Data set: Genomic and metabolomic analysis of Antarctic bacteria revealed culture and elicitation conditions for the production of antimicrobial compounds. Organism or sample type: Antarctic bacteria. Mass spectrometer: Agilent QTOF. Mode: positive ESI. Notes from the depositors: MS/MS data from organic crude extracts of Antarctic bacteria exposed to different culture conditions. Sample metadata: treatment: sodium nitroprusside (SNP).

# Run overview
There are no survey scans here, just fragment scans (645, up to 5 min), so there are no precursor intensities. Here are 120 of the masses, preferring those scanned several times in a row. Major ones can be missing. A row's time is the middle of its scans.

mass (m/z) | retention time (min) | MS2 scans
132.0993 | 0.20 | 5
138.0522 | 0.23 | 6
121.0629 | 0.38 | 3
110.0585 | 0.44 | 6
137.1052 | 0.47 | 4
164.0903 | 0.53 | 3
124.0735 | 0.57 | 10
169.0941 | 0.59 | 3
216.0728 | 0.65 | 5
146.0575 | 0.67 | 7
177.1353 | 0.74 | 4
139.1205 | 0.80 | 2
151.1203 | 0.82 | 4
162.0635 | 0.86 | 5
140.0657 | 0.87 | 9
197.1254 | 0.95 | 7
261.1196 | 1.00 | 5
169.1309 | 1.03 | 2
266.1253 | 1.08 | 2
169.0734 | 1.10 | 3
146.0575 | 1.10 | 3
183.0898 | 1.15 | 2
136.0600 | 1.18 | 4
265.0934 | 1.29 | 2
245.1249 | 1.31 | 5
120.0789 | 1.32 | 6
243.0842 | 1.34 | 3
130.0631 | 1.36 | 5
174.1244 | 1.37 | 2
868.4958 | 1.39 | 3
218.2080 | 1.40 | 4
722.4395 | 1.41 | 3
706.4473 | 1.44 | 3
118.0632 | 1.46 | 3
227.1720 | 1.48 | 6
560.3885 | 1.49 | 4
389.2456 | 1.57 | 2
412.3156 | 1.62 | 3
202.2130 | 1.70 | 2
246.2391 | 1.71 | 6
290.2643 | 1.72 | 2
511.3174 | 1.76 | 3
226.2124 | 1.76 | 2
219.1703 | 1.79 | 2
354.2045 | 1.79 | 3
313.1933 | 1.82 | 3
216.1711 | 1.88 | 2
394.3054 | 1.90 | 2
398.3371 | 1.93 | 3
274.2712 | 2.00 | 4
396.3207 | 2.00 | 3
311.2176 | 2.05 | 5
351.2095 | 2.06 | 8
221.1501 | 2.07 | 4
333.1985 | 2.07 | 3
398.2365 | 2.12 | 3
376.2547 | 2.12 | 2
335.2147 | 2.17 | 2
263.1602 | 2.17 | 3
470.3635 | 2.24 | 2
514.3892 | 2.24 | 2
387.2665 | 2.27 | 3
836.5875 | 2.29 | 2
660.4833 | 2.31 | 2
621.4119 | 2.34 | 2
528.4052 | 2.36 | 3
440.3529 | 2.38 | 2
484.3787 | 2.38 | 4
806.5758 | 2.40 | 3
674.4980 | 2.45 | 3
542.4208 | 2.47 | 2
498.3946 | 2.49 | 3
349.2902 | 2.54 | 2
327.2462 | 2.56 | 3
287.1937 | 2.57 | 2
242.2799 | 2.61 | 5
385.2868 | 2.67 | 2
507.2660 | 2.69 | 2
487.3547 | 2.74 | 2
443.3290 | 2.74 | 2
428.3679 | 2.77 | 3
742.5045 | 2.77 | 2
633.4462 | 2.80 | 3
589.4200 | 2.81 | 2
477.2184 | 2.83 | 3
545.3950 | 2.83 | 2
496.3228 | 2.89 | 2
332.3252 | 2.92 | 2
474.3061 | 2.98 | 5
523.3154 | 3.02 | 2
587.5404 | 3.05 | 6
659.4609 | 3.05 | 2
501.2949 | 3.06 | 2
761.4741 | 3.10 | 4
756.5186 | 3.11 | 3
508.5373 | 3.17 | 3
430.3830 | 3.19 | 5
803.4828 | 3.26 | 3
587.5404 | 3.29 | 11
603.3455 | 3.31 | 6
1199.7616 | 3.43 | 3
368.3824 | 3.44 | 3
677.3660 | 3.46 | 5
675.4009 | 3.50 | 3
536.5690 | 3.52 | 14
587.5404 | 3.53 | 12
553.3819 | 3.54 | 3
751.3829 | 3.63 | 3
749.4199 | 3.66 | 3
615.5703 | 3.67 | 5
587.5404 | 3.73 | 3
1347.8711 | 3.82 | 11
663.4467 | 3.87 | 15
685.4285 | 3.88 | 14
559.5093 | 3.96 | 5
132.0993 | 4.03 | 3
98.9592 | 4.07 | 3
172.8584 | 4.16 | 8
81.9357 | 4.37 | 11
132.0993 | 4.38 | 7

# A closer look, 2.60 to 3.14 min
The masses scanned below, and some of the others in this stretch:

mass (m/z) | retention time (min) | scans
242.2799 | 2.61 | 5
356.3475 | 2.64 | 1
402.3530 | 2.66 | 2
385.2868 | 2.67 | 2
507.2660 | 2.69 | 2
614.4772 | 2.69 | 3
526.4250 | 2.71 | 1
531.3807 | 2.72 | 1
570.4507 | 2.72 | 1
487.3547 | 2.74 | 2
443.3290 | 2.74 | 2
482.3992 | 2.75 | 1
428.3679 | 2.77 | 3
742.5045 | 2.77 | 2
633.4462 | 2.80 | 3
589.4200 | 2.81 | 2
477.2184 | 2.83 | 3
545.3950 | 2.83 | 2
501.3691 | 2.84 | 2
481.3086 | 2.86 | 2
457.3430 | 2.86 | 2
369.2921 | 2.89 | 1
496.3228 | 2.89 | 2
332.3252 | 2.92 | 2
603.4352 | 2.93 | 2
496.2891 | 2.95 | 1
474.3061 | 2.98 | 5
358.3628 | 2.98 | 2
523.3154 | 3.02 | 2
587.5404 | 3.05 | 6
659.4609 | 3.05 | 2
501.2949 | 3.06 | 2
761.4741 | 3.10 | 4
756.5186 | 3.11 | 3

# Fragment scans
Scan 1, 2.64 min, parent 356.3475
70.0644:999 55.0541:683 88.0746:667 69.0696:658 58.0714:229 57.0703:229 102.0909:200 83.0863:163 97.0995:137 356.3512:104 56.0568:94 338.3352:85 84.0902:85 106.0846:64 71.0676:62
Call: [M+H]+ of C22H45NO2; probably n-oleyldiethanolamine, CCCCCCCCC=CCCCCCCCCN(CCO)CCO or a near isomer.
Peak assignments: 55.0541: C4H7+; 57.0703: C4H9+; 69.0696: C5H9+; 70.0644: C4H8N+; 83.0863: C6H11+; 88.0746: C4H10NO+; 97.0995: C7H13+; 102.0909: C5H12NO+; 106.0846: C4H12NO2+; 356.3512: precursor

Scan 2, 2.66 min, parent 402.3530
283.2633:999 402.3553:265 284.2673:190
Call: Tentatively 2-hexadecanoyloxyethyl-bis(2-hydroxyethyl)-methylazanium, CCCCCCCCCCCCCCCC(=O)OCC[N+](C)(CCO)CCO or a related isomer (C23H48NO4, [M]+).
Peak assignments: 283.2633: C18H35O2+; 402.3553: precursor

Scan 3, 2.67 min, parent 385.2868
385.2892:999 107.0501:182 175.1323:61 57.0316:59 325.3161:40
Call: Tentatively 3,6,9,12-Tetraoxatetracosan-1-ol, CCCCCCCCCCCCOCCOCCOCCOCCO or a related isomer (C20H42O5, [M+Na]+). This ion alone may not settle the call.
Peak assignments: 107.0501: C7H7O+; 175.1323: C9H19O3+; 385.2892: precursor

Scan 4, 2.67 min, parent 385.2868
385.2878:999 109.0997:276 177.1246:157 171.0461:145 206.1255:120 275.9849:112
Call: Tentatively 3,6,9,12-Tetraoxatetracosan-1-ol, CCCCCCCCCCCCOCCOCCOCCOCCO or a related isomer (C20H42O5, [M+Na]+). This ion alone may not settle the call.

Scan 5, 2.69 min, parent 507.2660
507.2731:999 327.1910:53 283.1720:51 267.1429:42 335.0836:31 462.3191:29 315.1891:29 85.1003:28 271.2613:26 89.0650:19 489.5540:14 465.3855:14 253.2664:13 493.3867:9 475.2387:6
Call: Ion formula probably C29H40NaO6+. A better scan would help confirm this.

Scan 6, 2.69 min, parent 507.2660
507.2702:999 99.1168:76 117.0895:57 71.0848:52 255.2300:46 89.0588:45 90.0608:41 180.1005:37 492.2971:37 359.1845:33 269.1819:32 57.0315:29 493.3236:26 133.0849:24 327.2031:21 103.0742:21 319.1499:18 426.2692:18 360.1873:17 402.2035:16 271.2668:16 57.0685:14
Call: [M+Na]+ of C29H40O6, probably CCCc1ccc(C2OC(C(O)CO)C3OC(c4ccc(CCC)cc4)OC(CCC)C3O2)cc1. A better scan would help confirm this.
Ranked candidates for C29H40O6 [M+Na]+: 75% CCCc1ccc(C2OC(C(O)CO)C3OC(c4ccc(CCC)cc4)OC(CCC)C3O2)cc1; 25% something else
Peak assignments: 57.0685: C4H9+; 71.0848: C5H11+; 99.1168: C7H15+; 103.0742: C5H11O2+; 117.0895: C6H13O2+; 255.2300: C16H31O2+; 507.2702: precursor

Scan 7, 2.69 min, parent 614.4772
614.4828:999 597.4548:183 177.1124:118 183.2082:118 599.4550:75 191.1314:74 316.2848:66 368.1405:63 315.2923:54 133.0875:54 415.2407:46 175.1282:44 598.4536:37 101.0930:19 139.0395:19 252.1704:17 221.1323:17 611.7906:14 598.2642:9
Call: Ion formula probably C31H68NO10+. A better scan would help confirm this.
Peak assignments: 139.0395: C7H7O3+; 177.1124: C8H17O4+; 221.1323: C17H17+; 316.2848: C18H38NO3+; 597.4548: C31H65O10+; 598.4536: C30H64NO10+; 614.4828: precursor

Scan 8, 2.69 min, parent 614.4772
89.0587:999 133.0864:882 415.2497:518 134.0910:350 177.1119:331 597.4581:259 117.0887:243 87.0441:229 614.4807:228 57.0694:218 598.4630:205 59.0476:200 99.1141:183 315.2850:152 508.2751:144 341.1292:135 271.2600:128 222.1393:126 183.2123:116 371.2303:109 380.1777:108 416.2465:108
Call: Likely formula C31H64O10 ([M+NH4]+, ion C31H68NO10+).
Ranked candidates for C31H64O10 [M+NH4]+: 48% CCCCCCCCCCCCCOCCOCCOCCOCCOCCOCCOCCOCCOCCO; 52% something else
Peak assignments: 57.0694: C4H9+; 59.0476: C3H7O+; 87.0441: C4H7O2+; 89.0587: C4H9O2+; 133.0864: C6H13O3+; 177.1119: C8H17O4+; 271.2600: C17H35O2+; 415.2497: C18H39O10+; 416.2465: C17H38NO10+; 597.4581: C31H65O10+; 614.4807: precursor

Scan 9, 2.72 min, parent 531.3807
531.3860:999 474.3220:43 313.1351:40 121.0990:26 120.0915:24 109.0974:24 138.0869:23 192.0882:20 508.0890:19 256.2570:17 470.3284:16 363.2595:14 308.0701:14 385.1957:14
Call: Composition C27H56NaO8+; not identified further. This ion alone may not settle the call.

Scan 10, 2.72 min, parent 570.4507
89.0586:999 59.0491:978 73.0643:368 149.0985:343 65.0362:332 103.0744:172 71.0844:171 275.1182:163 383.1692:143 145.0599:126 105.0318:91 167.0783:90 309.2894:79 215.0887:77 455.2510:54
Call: Ion formula probably C29H64NO9+. A better scan would help confirm this.
Ranked candidates for C29H60O9 [M+NH4]+: 12% CCCCCCCCCCCCCOCCOCCOCCOCCOCCOCCOCCOCCO; 88% something else
Peak assignments: 59.0491: C3H7O+; 71.0844: C5H11+; 73.0643: C4H9O+; 89.0586: C4H9O2+; 103.0744: C5H11O2+; 105.0318: C7H5O+; 215.0887: C10H15O5+

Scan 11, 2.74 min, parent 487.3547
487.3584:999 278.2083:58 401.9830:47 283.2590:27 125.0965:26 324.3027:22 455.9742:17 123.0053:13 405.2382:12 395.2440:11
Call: Ion formula probably C25H52NaO7+. This ion alone may not settle the call.

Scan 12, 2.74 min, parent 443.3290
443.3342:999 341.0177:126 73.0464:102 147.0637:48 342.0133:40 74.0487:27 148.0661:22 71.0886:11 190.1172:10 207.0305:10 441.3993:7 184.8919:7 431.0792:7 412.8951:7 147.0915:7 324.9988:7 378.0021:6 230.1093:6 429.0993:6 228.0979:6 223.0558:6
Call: Reads as siloxane background ion. A better scan would help confirm this.

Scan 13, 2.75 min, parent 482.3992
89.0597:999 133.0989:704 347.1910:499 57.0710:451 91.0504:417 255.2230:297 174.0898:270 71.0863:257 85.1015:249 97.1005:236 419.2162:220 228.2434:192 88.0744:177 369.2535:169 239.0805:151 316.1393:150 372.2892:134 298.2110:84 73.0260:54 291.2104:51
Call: Ion formula probably C25H56NO7+. A better scan would help confirm this.

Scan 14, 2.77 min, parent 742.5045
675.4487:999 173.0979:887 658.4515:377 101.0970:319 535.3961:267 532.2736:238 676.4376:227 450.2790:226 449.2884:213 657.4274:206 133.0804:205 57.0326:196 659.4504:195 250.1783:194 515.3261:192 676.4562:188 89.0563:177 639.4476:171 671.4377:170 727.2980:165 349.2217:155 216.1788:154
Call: Ion formula probably C40H72NO11+. A better scan would help confirm this.
Peak assignments: 57.0326: C3H5O+; 101.0970: C6H13O+; 250.1783: C15H24NO2+; 349.2217: C17H33O7+; 449.2884: C26H41O6+; 532.2736: C25H42NO11+; 535.3961: C32H55O6+; 639.4476: C36H63O9+; 657.4274: C39H61O8+; 658.4515: C35H64NO10+; 659.4504: C39H63O8+; 671.4377: C36H63O11+; 675.4487: C39H63O9+; 676.4376: C38H62NO9+; 676.4562: C35H66NO11+

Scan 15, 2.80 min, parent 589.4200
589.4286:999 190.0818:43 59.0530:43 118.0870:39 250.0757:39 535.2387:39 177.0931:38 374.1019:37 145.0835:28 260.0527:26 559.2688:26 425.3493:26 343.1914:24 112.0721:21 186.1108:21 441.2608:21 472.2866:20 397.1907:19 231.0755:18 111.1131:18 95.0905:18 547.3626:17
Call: Ion formula probably C30H62NaO9+. This ion alone may not settle the call.

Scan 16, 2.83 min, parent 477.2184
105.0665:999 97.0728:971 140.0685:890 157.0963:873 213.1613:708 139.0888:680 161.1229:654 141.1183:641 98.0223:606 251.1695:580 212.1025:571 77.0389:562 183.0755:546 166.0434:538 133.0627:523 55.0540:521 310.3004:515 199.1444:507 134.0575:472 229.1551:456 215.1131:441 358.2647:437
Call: Ion formula probably C27H34NaO6+. A better scan would help confirm this. Much of the strong signal is not assigned to this ion.

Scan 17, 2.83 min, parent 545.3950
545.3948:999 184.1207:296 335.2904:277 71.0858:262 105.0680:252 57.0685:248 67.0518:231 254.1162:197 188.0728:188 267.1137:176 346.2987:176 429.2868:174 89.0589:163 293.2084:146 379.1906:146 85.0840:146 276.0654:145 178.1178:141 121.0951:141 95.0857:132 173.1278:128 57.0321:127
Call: Fragments with one fitting formula: 95.0857 C7H11+, 89.0589 C4H9O2+, 71.0858 C5H11+, 57.0685 C4H9+, 57.0321 C3H5O+. Formula: undetermined. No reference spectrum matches.

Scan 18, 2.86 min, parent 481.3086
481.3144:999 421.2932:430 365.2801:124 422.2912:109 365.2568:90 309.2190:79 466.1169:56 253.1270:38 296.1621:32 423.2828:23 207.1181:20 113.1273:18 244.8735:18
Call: Tentatively CCCCCCCCCCCCCCCC(CC(=O)OC(CO)COC(C)=O)OC(C)=O or a related isomer (C25H46O7, [M+Na]+). A better scan would help confirm this.
Ranked candidates for C25H46O7 [M+Na]+: 15% CCCCCCCCCCCCCCCC(CC(=O)OC(CO)COC(C)=O)OC(C)=O; 85% something else
Peak assignments: 207.1181: C16H15+; 253.1270: C10H21O7+; 309.2190: C22H29O+; 481.3144: precursor

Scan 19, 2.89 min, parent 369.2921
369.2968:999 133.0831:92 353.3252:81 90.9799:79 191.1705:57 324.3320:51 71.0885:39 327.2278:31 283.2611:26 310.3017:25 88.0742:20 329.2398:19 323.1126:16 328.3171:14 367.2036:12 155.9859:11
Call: Reads as siloxane background ion. A better scan would help confirm this.

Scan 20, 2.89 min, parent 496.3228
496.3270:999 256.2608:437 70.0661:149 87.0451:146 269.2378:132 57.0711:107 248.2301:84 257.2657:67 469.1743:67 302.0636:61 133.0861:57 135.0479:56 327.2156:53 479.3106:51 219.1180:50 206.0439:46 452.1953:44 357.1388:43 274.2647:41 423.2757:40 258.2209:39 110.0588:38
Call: Fragments with one fitting formula: 87.0451 C4H7O2+, 70.0661 C4H8N+, 57.0711 C4H9+. Formula: undetermined. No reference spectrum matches.

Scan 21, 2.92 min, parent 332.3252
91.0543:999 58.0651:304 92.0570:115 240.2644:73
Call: Fragments with one fitting formula: 91.0543 C7H7+, 58.0651 C3H8N+. Formula candidates: C18H42N3O2+, score 0.09. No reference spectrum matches.

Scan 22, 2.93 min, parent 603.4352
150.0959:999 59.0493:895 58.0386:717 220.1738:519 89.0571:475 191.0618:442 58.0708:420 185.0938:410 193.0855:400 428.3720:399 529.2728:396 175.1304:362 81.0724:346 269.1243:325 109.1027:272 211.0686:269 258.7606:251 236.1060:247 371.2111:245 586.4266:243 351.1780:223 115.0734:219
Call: Fragments with one fitting formula: 59.0493 C3H7O+. Formula: undetermined. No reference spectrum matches.

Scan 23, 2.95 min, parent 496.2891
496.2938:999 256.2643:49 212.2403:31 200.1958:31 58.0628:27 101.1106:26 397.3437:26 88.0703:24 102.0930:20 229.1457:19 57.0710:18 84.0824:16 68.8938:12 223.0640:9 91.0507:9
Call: Ion formula probably C28H44NNaO3P+. This ion alone may not settle the call.

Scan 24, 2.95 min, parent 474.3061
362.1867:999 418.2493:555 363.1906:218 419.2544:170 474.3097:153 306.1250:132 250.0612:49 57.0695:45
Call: Ion formula probably C28H45NO3P+.
Ranked candidates for C28H44NO3P [M+H]+: 13% CC(C)(C)c1ccc(OP(N)(=O)Oc2ccc(C(C)(C)C)cc2C(C)(C)C)c(C(C)(C)C)c1 (in silico); 87% something else
Peak assignments: 57.0695: C4H9+; 250.0612: C12H13NO3P+; 306.1250: C16H21NO3P+; 362.1867: C20H29NO3P+; 418.2493: C24H37NO3P+; 474.3097: precursor

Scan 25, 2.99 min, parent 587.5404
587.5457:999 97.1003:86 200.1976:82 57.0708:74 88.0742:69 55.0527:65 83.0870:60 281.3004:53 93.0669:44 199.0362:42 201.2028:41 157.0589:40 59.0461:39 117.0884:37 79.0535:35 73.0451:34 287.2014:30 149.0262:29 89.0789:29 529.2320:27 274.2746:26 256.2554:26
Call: Ion formula probably C36H72N2NaO2+. This ion alone may not settle the call.

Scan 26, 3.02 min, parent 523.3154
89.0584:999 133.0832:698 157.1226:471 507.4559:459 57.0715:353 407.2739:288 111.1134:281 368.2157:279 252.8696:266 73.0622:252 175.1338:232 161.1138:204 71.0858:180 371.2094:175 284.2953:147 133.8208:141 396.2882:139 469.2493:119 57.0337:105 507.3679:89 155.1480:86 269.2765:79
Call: Fragments with one fitting formula: 89.0584 C4H9O2+, 71.0858 C5H11+, 57.0337 C3H5O+. Formula: undetermined. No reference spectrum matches.

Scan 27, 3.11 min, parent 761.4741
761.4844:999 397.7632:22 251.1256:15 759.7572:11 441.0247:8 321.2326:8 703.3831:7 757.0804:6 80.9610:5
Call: Composition C41H70NaO11+; not identified further. This ion alone may not settle the call.

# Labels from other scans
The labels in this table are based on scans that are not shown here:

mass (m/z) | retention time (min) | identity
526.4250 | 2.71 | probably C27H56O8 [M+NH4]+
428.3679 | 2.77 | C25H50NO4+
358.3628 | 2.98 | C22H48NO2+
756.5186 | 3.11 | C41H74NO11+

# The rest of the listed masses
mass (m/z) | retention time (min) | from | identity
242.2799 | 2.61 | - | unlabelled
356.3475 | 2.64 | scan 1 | likely n-oleyldiethanolamine or an isomer, C22H45NO2 [M+H]+, usually a lab contaminant
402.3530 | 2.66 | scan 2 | tentatively 2-hexadecanoyloxyethyl-bis(2-hydroxyethyl)-methylazanium or an isomer, C23H48NO4 [M]+, usually a lab contaminant
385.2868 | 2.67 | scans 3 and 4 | tentatively 3,6,9,12-Tetraoxatetracosan-1-ol or an isomer, C20H42O5 [M+Na]+, usually a lab contaminant
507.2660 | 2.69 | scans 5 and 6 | likely CCCc1ccc(C2OC(C(O)CO)C3OC(c4ccc(CCC)cc4)OC(CCC)C3O2)cc1, C29H40O6 [M+Na]+
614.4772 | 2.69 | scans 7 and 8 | probably C31H64O10 [M+NH4]+
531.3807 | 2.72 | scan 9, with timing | probably [M+Na]+ of the molecule that gives 526.4250 (C27H56O8)
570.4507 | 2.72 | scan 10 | tentatively C29H64NO9+
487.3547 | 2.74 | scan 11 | tentatively C25H52NaO7+
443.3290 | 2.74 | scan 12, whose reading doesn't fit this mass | unlabelled
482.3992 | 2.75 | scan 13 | tentatively C25H56NO7+
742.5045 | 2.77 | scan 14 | tentatively C40H72NO11+
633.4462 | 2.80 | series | probably a PEG-type polymer or detergent, one of a series with steps of C2H4O
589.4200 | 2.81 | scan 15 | tentatively C30H62NaO9+, in a PEG-type series, so probably a contaminant
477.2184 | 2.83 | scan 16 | tentatively C27H34NaO6+ (the spectrum may be mixed)
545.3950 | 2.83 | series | probably a PEG-type polymer or detergent, one of a series with steps of C2H4O
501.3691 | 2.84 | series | probably a PEG-type polymer or detergent, one of a series with steps of C2H4O
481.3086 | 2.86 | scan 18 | tentatively CCCCCCCCCCCCCCCC(CC(=O)OC(CO)COC(C)=O)OC(C)=O or an isomer, C25H46O7 [M+Na]+
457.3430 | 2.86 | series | probably a PEG-type polymer or detergent, one of a series with steps of C2H4O
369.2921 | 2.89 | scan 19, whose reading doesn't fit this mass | unlabelled
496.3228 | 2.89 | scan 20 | unlabelled
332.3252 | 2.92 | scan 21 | unlabelled
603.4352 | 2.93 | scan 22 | unlabelled
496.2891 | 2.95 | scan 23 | tentatively C28H44NNaO3P+
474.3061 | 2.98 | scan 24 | tentatively C28H45NO3P+
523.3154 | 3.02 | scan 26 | unlabelled
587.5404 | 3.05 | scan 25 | tentatively C36H72N2NaO2+
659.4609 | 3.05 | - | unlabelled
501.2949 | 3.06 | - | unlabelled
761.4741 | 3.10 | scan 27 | probably C41H70NaO11+

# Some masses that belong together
- At 2.71 min, 2 masses probably come from one molecule, C27H56O8: 526.4250 [M+NH4]+ and 531.3807 [M+Na]+.